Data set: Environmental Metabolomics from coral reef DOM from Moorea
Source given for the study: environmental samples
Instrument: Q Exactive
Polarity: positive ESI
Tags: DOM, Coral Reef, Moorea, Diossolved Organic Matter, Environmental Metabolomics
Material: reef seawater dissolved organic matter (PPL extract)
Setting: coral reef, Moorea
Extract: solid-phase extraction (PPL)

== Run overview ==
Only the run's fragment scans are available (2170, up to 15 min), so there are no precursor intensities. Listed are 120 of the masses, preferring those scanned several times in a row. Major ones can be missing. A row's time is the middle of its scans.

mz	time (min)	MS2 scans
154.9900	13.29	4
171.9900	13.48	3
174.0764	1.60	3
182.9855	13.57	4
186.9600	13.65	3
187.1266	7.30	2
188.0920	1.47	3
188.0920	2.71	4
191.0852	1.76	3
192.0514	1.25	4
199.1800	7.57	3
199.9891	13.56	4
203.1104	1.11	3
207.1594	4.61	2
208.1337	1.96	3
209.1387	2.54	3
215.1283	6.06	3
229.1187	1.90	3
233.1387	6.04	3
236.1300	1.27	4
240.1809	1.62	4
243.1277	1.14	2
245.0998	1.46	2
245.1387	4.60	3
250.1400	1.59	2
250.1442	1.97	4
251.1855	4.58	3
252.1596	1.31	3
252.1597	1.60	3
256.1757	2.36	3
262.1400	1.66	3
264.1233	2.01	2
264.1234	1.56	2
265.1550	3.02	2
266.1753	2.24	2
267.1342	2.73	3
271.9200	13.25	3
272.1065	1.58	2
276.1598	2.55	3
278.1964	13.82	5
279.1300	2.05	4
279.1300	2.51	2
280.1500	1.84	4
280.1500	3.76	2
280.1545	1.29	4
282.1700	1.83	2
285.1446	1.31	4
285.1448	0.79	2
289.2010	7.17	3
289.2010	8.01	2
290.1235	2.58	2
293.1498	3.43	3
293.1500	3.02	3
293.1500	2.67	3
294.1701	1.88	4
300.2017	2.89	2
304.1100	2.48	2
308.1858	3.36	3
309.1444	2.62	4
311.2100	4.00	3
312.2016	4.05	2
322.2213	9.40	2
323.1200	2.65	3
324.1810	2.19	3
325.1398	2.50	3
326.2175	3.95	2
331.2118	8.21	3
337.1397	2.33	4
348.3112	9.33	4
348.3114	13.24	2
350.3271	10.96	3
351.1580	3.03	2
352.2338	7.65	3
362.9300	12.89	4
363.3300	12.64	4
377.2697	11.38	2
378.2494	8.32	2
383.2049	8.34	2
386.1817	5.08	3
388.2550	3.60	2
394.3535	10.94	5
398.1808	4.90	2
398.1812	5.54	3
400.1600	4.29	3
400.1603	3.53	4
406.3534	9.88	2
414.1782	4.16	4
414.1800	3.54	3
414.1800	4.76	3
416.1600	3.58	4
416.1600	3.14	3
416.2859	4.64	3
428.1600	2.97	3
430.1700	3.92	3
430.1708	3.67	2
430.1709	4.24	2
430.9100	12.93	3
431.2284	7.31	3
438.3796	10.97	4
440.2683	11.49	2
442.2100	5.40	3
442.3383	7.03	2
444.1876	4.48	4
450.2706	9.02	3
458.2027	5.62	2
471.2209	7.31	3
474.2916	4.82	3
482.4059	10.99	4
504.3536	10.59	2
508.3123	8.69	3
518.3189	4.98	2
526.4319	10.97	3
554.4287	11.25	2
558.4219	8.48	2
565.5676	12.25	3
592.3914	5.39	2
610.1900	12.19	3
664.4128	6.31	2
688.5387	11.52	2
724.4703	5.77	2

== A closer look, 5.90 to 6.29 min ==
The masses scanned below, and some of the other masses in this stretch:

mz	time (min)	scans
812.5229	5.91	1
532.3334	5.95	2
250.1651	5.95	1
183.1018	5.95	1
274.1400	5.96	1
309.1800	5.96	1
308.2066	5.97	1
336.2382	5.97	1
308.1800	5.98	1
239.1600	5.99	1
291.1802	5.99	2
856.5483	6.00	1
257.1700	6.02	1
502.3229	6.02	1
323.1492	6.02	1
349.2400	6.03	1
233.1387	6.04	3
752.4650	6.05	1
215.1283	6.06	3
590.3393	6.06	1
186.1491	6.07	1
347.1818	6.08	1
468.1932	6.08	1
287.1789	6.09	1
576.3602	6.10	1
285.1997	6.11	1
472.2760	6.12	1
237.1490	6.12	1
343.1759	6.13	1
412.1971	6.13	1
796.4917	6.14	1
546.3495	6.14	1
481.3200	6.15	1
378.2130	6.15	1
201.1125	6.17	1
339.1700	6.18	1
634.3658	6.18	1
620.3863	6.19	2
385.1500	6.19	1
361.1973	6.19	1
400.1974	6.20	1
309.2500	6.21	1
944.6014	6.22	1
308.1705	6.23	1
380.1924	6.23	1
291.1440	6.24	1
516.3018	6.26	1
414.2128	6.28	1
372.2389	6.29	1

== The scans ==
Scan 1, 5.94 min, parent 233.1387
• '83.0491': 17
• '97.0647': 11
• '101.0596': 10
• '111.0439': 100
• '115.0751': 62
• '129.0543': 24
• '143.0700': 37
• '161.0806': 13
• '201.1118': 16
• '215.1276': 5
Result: C11H21O5+; most likely C11H20O5 as [M+H]+. No structure assigned. Confidence 1.00.
Candidates for C11H20O5 [M+H]+, with the chance of each: 6-O-(4-hydroxybutyl) 1-O-methyl hexanedioate, COC(=O)CCCCC(=O)OCCCCO: 0.24; 7-(4-hydroxybutoxy)-7-oxoheptanoic acid, O=C(O)CCCCCC(=O)OCCCCO: 0.16; neopentyl glycol adipate, CC(C)(CO)COC(=O)CCCCC(=O)O: 0.03; none of these: 0.57
Assigned peaks: 215.1276 = C11H19O4+; 201.1118 = C10H17O4+; 161.0806 = C7H13O4+; 143.0700 = C7H11O3+; 129.0543 = C6H9O3+; 115.0751 = C6H11O2+; 111.0439 = C6H7O2+; 101.0596 = C5H9O2+; 97.0647 = C6H9O+; 83.0491 = C5H7O+

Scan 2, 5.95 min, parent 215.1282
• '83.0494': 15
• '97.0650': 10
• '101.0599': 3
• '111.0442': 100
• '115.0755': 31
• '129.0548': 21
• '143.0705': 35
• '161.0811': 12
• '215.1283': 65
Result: Comes out with scan 1, and together they fit one molecule, C11H20O5, as [M+H]+ there and [M+H-H2O]+ here. The ion is then C11H19O4+.
Assigned peaks: 215.1283 = C11H19O4+ precursor; 161.0811 = C7H13O4+; 143.0705 = C7H11O3+; 129.0548 = C6H9O3+; 115.0755 = C6H11O2+; 111.0442 = C6H7O2+; 97.0650 = C6H9O+; 83.0494 = C5H7O+

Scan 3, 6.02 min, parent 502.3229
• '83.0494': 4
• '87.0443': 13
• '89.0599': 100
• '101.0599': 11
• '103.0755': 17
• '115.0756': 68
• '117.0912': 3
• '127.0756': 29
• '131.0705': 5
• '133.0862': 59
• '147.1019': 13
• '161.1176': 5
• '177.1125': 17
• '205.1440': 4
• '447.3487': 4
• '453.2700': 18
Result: C22H48NO11+; most likely C22H44O11 as [M+NH4]+. No structure assigned. Confidence 0.97. Class: Organooxygen compounds.
Assigned peaks: 453.2700 = C21H41O10+; 177.1125 = C8H17O4+; 161.1176 = C8H17O3+; 147.1019 = C7H15O3+; 133.0862 = C6H13O3+; 131.0705 = C6H11O3+; 127.0756 = C7H11O2+; 115.0756 = C6H11O2+; 103.0755 = C5H11O2+; 101.0599 = C5H9O2+; 89.0599 = C4H9O2+; 87.0443 = C4H7O2+

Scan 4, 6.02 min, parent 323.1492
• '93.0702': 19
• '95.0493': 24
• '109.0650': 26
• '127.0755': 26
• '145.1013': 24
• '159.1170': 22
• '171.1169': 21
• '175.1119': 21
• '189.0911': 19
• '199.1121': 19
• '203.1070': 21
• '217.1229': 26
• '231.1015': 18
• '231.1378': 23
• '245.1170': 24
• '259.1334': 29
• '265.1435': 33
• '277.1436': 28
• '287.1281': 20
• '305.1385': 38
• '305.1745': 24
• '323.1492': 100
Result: C17H23O6+; most likely C17H22O6 as [M+H]+. No structure assigned. Confidence 0.85.
Assigned peaks: 323.1492 = C17H23O6+ precursor; 305.1385 = C17H21O5+; 287.1281 = C17H19O4+; 277.1436 = C16H21O4+; 265.1435 = C15H21O4+; 259.1334 = C16H19O3+; 245.1170 = C15H17O3+; 231.1378 = C15H19O2+; 231.1015 = C14H15O3+; 217.1229 = C14H17O2+; 203.1070 = C13H15O2+; 199.1121 = C14H15O+; 189.0911 = C12H13O2+; 175.1119 = C12H15O+; 171.1169 = C13H15+; 159.1170 = C12H15+; 145.1013 = C11H13+; 127.0755 = C7H11O2+; 109.0650 = C7H9O+; 95.0493 = C6H7O+; 93.0702 = C7H9+

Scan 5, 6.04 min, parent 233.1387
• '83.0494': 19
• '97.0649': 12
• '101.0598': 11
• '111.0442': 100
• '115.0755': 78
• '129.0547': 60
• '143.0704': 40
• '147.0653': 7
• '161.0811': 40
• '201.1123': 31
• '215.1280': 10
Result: C11H21O5+; most likely C11H20O5 as [M+H]+. No structure assigned. Confidence 1.00.
Candidates for C11H20O5 [M+H]+, with the chance of each: 6-O-(4-hydroxybutyl) 1-O-methyl hexanedioate, COC(=O)CCCCC(=O)OCCCCO: 0.24; 7-(4-hydroxybutoxy)-7-oxoheptanoic acid, O=C(O)CCCCCC(=O)OCCCCO: 0.16; neopentyl glycol adipate, CC(C)(CO)COC(=O)CCCCC(=O)O: 0.03; none of these: 0.57
Assigned peaks: 215.1280 = C11H19O4+; 201.1123 = C10H17O4+; 161.0811 = C7H13O4+; 147.0653 = C6H11O4+; 143.0704 = C7H11O3+; 129.0547 = C6H9O3+; 115.0755 = C6H11O2+; 111.0442 = C6H7O2+; 101.0598 = C5H9O2+; 97.0649 = C6H9O+; 83.0494 = C5H7O+

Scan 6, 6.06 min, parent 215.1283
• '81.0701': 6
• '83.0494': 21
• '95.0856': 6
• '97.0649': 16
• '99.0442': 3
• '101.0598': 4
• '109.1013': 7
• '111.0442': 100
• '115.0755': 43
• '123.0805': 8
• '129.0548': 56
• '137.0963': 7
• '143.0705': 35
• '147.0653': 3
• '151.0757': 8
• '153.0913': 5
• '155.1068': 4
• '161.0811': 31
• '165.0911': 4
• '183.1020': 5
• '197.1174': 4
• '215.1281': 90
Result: Elutes with scan 1, and the two masses fit one molecule, C11H20O5, as [M+H]+ there and [M+H-H2O]+ here. The ion is then C11H19O4+.
Assigned peaks: 215.1281 = C11H19O4+ precursor; 197.1174 = C11H17O3+; 183.1020 = C10H15O3+; 165.0911 = C10H13O2+; 161.0811 = C7H13O4+; 153.0913 = C9H13O2+; 151.0757 = C9H11O2+; 143.0705 = C7H11O3+; 137.0963 = C9H13O+; 129.0548 = C6H9O3+; 123.0805 = C8H11O+; 115.0755 = C6H11O2+; 111.0442 = C6H7O2+; 109.1013 = C8H13+; 101.0598 = C5H9O2+; 97.0649 = C6H9O+; 95.0856 = C7H11+; 83.0494 = C5H7O+; 81.0701 = C6H9+

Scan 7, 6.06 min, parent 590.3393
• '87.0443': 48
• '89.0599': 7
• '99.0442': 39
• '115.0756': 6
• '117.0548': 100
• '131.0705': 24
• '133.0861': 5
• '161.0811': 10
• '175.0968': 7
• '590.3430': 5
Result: C25H52NO14+; most likely C25H48O14 as [M+NH4]+. No structure assigned. Confidence 0.97. Class: Carboxylic acids and derivatives.
Candidates for C25H48O14 [M+NH4]+, with the chance of each: COC(=O)CCOCCOCCOCCOCCOCCOCCOCCOCCOCCOCCC(=O)O: 0.26; CC(=O)OCCOCCOCCOCCOCCOCCOCCOCCOCCOCCOCCC(=O)O: 0.05; COC(=O)CCOCCOCCOCCOCCOCCOCCOCCOCCOCCOCC(=O)OC: 0.03; none of these: 0.66
Assigned peaks: 590.3430 = C25H52NO14+ precursor; 175.0968 = C8H15O4+; 161.0811 = C7H13O4+; 133.0861 = C6H13O3+; 131.0705 = C6H11O3+; 117.0548 = C5H9O3+; 115.0756 = C6H11O2+; 99.0442 = C5H7O2+; 89.0599 = C4H9O2+; 87.0443 = C4H7O2+

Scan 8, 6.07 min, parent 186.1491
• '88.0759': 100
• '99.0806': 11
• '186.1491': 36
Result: C10H20NO2+; most likely C10H19NO2 as [M+H]+. No structure assigned. Confidence 0.94.
Assigned peaks: 186.1491 = C10H20NO2+ precursor; 99.0806 = C6H11O+; 88.0759 = C4H10NO+

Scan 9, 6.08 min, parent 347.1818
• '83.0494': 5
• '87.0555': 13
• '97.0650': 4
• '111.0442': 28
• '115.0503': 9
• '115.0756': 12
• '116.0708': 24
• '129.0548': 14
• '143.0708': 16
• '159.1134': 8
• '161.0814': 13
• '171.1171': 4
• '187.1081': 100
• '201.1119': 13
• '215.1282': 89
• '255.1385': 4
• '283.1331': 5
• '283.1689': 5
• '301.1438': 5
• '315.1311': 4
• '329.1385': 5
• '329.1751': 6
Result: C15H27N2O7+; most likely C15H26N2O7 as [M+H]+. No structure assigned. Confidence 0.90. Class: Carboxylic acids and derivatives.
Assigned peaks: 215.1282 = C11H19O4+; 201.1119 = C10H17O4+; 187.1081 = C8H15N2O3+; 171.1171 = C13H15+; 161.0814 = C7H13O4+; 159.1134 = C7H15N2O2+; 143.0708 = C7H11O3+; 129.0548 = C6H9O3+; 116.0708 = C5H10NO2+; 115.0756 = C6H11O2+; 115.0503 = C4H7N2O2+; 111.0442 = C6H7O2+; 97.0650 = C6H9O+; 87.0555 = C3H7N2O+; 83.0494 = C5H7O+

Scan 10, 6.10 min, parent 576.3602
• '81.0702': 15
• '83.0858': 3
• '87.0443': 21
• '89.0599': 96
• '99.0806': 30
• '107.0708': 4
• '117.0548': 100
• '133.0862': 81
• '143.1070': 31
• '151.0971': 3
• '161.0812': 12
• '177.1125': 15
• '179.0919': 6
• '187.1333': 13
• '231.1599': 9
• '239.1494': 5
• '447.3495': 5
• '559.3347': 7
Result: C25H54NO13+; most likely C25H50O13 as [M+NH4]+. No structure assigned. Confidence 1.00.
Assigned peaks: 559.3347 = C25H51O13+; 239.1494 = C10H23O6+; 231.1599 = C12H23O4+; 187.1333 = C10H19O3+; 179.0919 = C7H15O5+; 177.1125 = C8H17O4+; 161.0812 = C7H13O4+; 143.1070 = C8H15O2+; 133.0862 = C6H13O3+; 117.0548 = C5H9O3+; 107.0708 = C4H11O3+; 99.0806 = C6H11O+; 89.0599 = C4H9O2+; 87.0443 = C4H7O2+; 81.0702 = C6H9+

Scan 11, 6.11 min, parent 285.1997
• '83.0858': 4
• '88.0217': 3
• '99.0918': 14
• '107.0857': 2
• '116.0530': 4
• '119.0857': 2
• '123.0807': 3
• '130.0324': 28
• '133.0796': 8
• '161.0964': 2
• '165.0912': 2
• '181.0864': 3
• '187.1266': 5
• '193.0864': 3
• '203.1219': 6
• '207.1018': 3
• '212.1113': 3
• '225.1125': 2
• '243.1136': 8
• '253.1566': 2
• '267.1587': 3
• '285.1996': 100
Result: Fragments with one fitting formula: 123.0807 C8H11O+, 107.0857 C8H11+, 99.0918 C5H11N2+, 83.0858 C6H11+.

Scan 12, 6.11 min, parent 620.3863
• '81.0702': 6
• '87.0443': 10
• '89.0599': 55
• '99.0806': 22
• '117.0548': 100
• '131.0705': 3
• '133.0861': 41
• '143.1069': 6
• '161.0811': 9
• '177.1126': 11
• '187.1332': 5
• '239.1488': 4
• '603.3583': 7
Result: C27H58NO14+; most likely C27H54O14 as [M+NH4]+. No structure assigned. Confidence 0.99.
Assigned peaks: 603.3583 = C27H55O14+; 239.1488 = C10H23O6+; 187.1332 = C10H19O3+; 177.1126 = C8H17O4+; 161.0811 = C7H13O4+; 143.1069 = C8H15O2+; 133.0861 = C6H13O3+; 117.0548 = C5H9O3+; 99.0806 = C6H11O+; 89.0599 = C4H9O2+; 87.0443 = C4H7O2+; 81.0702 = C6H9+

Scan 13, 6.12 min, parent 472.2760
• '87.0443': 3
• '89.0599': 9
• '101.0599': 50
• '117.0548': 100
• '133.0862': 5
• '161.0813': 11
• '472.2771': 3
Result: C20H42NO11+; most likely C20H38O11 as [M+NH4]+. No structure assigned. Confidence 0.92.
Candidates for C20H38O11 [M+NH4]+, with the chance of each: CCOC(=O)CCOCCOCCOCCOCCOCCOCCOCC(=O)OC: 0.12; COC(=O)COCCOCCOCCOCCOCCOCCOCCOCC(C)=O (in silico): 0.05; COC(=O)CCCOCCOCCOCCOCCOCCOCCOCC(=O)OC (in silico): 0.03; none of these: 0.80
Assigned peaks: 472.2771 = C20H42NO11+ precursor; 161.0813 = C7H13O4+; 133.0862 = C6H13O3+; 117.0548 = C5H9O3+; 101.0599 = C5H9O2+; 89.0599 = C4H9O2+

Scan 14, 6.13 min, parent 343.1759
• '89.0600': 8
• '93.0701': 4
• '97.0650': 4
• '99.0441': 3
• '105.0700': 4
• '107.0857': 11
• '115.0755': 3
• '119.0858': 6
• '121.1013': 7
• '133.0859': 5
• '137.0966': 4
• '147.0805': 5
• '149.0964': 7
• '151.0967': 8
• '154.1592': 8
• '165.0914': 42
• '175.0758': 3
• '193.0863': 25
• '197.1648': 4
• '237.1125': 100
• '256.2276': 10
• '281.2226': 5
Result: C17H27O7+; most likely C17H26O7 as [M+H]+. No structure assigned. Confidence 0.82.
Assigned peaks: 237.1125 = C13H17O4+; 193.0863 = C11H13O3+; 165.0914 = C10H13O2+; 151.0967 = C6H15O4+; 149.0964 = C10H13O+; 147.0805 = C10H11O+; 137.0966 = C9H13O+; 133.0859 = C6H13O3+; 121.1013 = C9H13+; 119.0858 = C9H11+; 107.0857 = C8H11+; 97.0650 = C6H9O+; 93.0701 = C7H9+; 89.0600 = C4H9O2+

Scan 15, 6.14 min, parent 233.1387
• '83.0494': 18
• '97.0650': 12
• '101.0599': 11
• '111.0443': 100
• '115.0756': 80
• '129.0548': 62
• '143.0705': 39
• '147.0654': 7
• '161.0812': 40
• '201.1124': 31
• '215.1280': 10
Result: C11H21O5+; most likely C11H20O5 as [M+H]+. No structure assigned. Confidence 1.00.
Candidates for C11H20O5 [M+H]+, with the chance of each: 6-O-(4-hydroxybutyl) 1-O-methyl hexanedioate, COC(=O)CCCCC(=O)OCCCCO: 0.24; 7-(4-hydroxybutoxy)-7-oxoheptanoic acid, O=C(O)CCCCCC(=O)OCCCCO: 0.16; neopentyl glycol adipate, CC(C)(CO)COC(=O)CCCCC(=O)O: 0.03; none of these: 0.57
Assigned peaks: 215.1280 = C11H19O4+; 201.1124 = C10H17O4+; 161.0812 = C7H13O4+; 147.0654 = C6H11O4+; 143.0705 = C7H11O3+; 129.0548 = C6H9O3+; 115.0756 = C6H11O2+; 111.0443 = C6H7O2+; 101.0599 = C5H9O2+; 97.0650 = C6H9O+; 83.0494 = C5H7O+

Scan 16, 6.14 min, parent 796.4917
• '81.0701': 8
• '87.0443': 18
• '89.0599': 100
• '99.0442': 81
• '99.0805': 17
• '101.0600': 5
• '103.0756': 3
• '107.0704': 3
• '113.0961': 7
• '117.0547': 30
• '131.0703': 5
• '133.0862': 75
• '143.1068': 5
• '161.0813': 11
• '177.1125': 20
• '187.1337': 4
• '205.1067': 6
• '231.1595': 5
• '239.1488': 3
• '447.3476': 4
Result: C35H74NO18+; most likely C35H70O18 as [M+NH4]+. No structure assigned. Confidence 0.71.
Assigned peaks: 231.1595 = C12H23O4+; 205.1067 = C9H17O5+; 177.1125 = C8H17O4+; 161.0813 = C7H13O4+; 143.1068 = C8H15O2+; 133.0862 = C6H13O3+; 131.0703 = C6H11O3+; 117.0547 = C5H9O3+; 113.0961 = C7H13O+; 101.0600 = C5H9O2+; 99.0805 = C6H11O+; 99.0442 = C5H7O2+; 89.0599 = C4H9O2+; 87.0443 = C4H7O2+; 81.0701 = C6H9+

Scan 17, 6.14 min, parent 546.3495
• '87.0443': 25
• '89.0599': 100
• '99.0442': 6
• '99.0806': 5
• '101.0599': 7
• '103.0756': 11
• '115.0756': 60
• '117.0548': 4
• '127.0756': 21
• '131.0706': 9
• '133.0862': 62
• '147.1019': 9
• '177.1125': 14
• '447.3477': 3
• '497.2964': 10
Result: C24H52NO12+; most likely C24H48O12 as [M+NH4]+. No structure assigned. Confidence 0.99. Class: Organooxygen compounds.
Assigned peaks: 497.2964 = C23H45O11+; 177.1125 = C8H17O4+; 147.1019 = C7H15O3+; 133.0862 = C6H13O3+; 131.0706 = C6H11O3+; 127.0756 = C7H11O2+; 115.0756 = C6H11O2+; 103.0756 = C5H11O2+; 101.0599 = C5H9O2+; 99.0806 = C6H11O+; 99.0442 = C5H7O2+; 89.0599 = C4H9O2+; 87.0443 = C4H7O2+

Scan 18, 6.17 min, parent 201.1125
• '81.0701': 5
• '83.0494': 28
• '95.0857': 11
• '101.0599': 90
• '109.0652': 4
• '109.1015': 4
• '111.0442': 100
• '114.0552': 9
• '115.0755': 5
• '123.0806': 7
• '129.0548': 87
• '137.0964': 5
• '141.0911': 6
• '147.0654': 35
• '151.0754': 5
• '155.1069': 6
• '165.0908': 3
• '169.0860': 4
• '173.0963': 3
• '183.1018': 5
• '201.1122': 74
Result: Ion formula C10H17O4+; adduct and structure open. Confidence 1.00.
Assigned peaks: 201.1122 = C10H17O4+ precursor; 183.1018 = C10H15O3+; 155.1069 = C9H15O2+; 151.0754 = C9H11O2+; 147.0654 = C6H11O4+; 141.0911 = C8H13O2+; 137.0964 = C9H13O+; 129.0548 = C6H9O3+; 123.0806 = C8H11O+; 115.0755 = C6H11O2+; 111.0442 = C6H7O2+; 101.0599 = C5H9O2+; 95.0857 = C7H11+; 83.0494 = C5H7O+; 81.0701 = C6H9+

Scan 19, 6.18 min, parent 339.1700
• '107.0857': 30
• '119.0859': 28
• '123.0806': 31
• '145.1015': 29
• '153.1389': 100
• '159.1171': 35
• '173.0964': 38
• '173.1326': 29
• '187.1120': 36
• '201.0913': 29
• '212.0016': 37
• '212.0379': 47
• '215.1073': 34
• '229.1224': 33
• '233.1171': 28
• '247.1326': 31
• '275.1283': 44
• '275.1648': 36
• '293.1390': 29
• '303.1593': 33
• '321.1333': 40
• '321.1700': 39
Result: Fragments with one fitting formula: 173.1326 C13H17+, 159.1171 C12H15+, 153.1389 C9H17N2+, 145.1015 C11H13+, 123.0806 C8H11O+, 119.0859 C9H11+, 107.0857 C8H11+.

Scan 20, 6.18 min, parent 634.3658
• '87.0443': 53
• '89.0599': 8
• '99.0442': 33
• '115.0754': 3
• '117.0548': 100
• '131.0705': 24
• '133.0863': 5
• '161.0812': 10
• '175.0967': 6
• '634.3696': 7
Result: C27H56NO15+; most likely C27H52O15 as [M+NH4]+. No structure assigned. Confidence 0.98. Class: Carboxylic acids and derivatives.
Candidates for C27H52O15 [M+NH4]+, with the chance of each: COC(=O)CCOCCOCCOCCOCCOCCOCCOCCOCCOCCOCCOCCC(=O)O: 0.23; COC(=O)CCOCCOCCOCCOCCOCCOCCOCCOCCOCCOCCOCC(=O)OC: 0.20; CC(=O)OCCOCCOCCOCCOCCOCCOCCOCCOCCOCCOCCOCCC(=O)O: 0.06; none of these: 0.51
Assigned peaks: 634.3696 = C27H56NO15+ precursor; 175.0967 = C8H15O4+; 161.0812 = C7H13O4+; 133.0863 = C6H13O3+; 131.0705 = C6H11O3+; 117.0548 = C5H9O3+; 99.0442 = C5H7O2+; 89.0599 = C4H9O2+; 87.0443 = C4H7O2+

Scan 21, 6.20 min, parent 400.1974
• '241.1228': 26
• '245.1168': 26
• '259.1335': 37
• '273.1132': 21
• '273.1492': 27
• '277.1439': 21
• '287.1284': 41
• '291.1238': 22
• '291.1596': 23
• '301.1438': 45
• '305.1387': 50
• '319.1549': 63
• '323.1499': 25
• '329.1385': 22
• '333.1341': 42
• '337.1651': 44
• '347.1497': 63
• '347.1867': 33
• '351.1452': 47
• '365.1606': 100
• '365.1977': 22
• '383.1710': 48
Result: C19H30NO8+; most likely C19H26O8 as [M+NH4]+. No structure assigned. Confidence 0.97.
Assigned peaks: 383.1710 = C19H27O8+; 365.1606 = C19H25O7+; 351.1452 = C18H23O7+; 347.1497 = C19H23O6+; 337.1651 = C18H25O6+; 333.1341 = C18H21O6+; 329.1385 = C19H21O5+; 323.1499 = C17H23O6+; 319.1549 = C18H23O5+; 305.1387 = C17H21O5+; 301.1438 = C18H21O4+; 291.1596 = C17H23O4+; 291.1238 = C16H19O5+; 287.1284 = C17H19O4+; 277.1439 = C16H21O4+; 273.1492 = C17H21O3+; 273.1132 = C16H17O4+; 259.1335 = C16H19O3+; 241.1228 = C16H17O2+

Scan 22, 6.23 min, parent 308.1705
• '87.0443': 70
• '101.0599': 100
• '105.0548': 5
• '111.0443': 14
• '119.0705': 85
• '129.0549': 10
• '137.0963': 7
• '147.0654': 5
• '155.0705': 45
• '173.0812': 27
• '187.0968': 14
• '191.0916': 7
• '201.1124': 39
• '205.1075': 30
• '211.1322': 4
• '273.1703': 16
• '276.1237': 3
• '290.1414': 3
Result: C13H26NO7+; most likely C13H22O7 as [M+NH4]+. No structure assigned. Confidence 0.97. Class: Carboxylic acids and derivatives.
Candidates for C13H22O7 [M+NH4]+, with the chance of each: COC(=O)CC(C)OC(=O)CC(C)OC(=O)CC(C)O: 0.51; none of these: 0.49
Assigned peaks: 205.1075 = C9H17O5+; 201.1124 = C10H17O4+; 191.0916 = C8H15O5+; 187.0968 = C9H15O4+; 173.0812 = C8H13O4+; 155.0705 = C8H11O3+; 147.0654 = C6H11O4+; 137.0963 = C9H13O+; 129.0549 = C6H9O3+; 119.0705 = C5H11O3+; 111.0443 = C6H7O2+; 105.0548 = C4H9O3+; 101.0599 = C5H9O2+; 87.0443 = C4H7O2+

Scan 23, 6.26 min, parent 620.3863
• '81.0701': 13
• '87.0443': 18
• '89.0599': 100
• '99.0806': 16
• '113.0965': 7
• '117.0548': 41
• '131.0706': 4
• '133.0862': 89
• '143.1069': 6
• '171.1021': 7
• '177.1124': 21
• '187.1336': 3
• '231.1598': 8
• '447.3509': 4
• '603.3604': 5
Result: C27H58NO14+; most likely C27H54O14 as [M+NH4]+. No structure assigned. Confidence 0.99.
Assigned peaks: 603.3604 = C27H55O14+; 231.1598 = C12H23O4+; 177.1124 = C8H17O4+; 171.1021 = C9H15O3+; 143.1069 = C8H15O2+; 133.0862 = C6H13O3+; 131.0706 = C6H11O3+; 117.0548 = C5H9O3+; 113.0965 = C7H13O+; 99.0806 = C6H11O+; 89.0599 = C4H9O2+; 87.0443 = C4H7O2+; 81.0701 = C6H9+

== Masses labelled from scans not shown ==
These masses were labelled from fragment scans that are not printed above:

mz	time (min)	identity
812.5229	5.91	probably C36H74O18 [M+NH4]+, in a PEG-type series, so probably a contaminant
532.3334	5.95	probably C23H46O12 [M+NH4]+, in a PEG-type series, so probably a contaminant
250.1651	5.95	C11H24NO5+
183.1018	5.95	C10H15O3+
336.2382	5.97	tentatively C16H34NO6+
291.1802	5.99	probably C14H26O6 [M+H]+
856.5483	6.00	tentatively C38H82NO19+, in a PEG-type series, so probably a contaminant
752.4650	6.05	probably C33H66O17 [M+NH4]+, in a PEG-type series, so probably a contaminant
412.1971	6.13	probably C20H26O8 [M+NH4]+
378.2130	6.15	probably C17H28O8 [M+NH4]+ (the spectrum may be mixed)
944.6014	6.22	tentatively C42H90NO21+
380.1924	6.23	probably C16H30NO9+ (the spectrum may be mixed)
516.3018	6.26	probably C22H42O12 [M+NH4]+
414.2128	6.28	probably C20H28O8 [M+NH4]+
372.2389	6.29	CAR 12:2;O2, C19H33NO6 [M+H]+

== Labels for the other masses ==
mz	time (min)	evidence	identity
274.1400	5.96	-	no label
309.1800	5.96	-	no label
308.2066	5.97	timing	probably [M+NH4]+ of the molecule that gives 291.1802 (C14H26O6)
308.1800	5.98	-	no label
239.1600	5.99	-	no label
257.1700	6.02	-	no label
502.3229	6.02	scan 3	probably C22H44O11 [M+NH4]+, in a PEG-type series, so probably a contaminant
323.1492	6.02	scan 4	probably C17H22O6 [M+H]+
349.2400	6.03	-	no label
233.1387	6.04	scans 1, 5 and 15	probably C11H20O5 [M+H]+
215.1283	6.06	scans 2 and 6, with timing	probably [M+H-H2O]+ of the molecule that gives 233.1387 (C11H20O5)
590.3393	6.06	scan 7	probably C25H48O14 [M+NH4]+, in a PEG-type series, so probably a contaminant
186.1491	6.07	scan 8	probably C10H19NO2 [M+H]+
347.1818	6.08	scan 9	probably C15H26N2O7 [M+H]+
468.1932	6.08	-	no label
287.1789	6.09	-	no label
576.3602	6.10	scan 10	probably C25H50O13 [M+NH4]+, in a PEG-type series, so probably a contaminant
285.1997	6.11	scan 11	no label
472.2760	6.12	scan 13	probably C20H38O11 [M+NH4]+
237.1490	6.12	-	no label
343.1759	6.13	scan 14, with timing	probably [M+H-H2O]+ of the molecule that gives 378.2130 (C17H28O8)
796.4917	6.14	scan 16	probably C35H70O18 [M+NH4]+, in a PEG-type series, so probably a contaminant
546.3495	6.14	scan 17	probably C24H48O12 [M+NH4]+, in a PEG-type series, so probably a contaminant
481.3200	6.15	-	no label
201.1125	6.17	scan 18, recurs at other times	C10H17O4+ (perhaps background, or a peak's tail)
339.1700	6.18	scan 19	no label
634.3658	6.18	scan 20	probably C27H52O15 [M+NH4]+, in a PEG-type series, so probably a contaminant
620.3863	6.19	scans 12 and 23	probably C27H54O14 [M+NH4]+, in a PEG-type series, so probably a contaminant
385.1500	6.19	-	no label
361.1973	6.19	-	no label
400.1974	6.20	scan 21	probably C19H26O8 [M+NH4]+
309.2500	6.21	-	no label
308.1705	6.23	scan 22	probably C13H22O7 [M+NH4]+
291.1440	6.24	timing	probably [M+H]+ of the molecule that gives 308.1705 (C13H22O7)

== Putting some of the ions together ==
- At 5.99 min, 2 masses probably come from one molecule, C14H26O6: 291.1802 [M+H]+ and 308.2066 [M+NH4]+.
- At 6.04 min, 2 masses probably come from one molecule, C11H20O5: 233.1387 [M+H]+ and 215.1283 [M+H-H2O]+.
- At 6.15 min, 2 masses probably come from one molecule, C17H28O8: 378.2130 [M+NH4]+ and 343.1759 [M+H-H2O]+.
- At 6.23 min, 2 masses probably come from one molecule, C13H22O7: 308.1705 [M+NH4]+ and 291.1440 [M+H]+.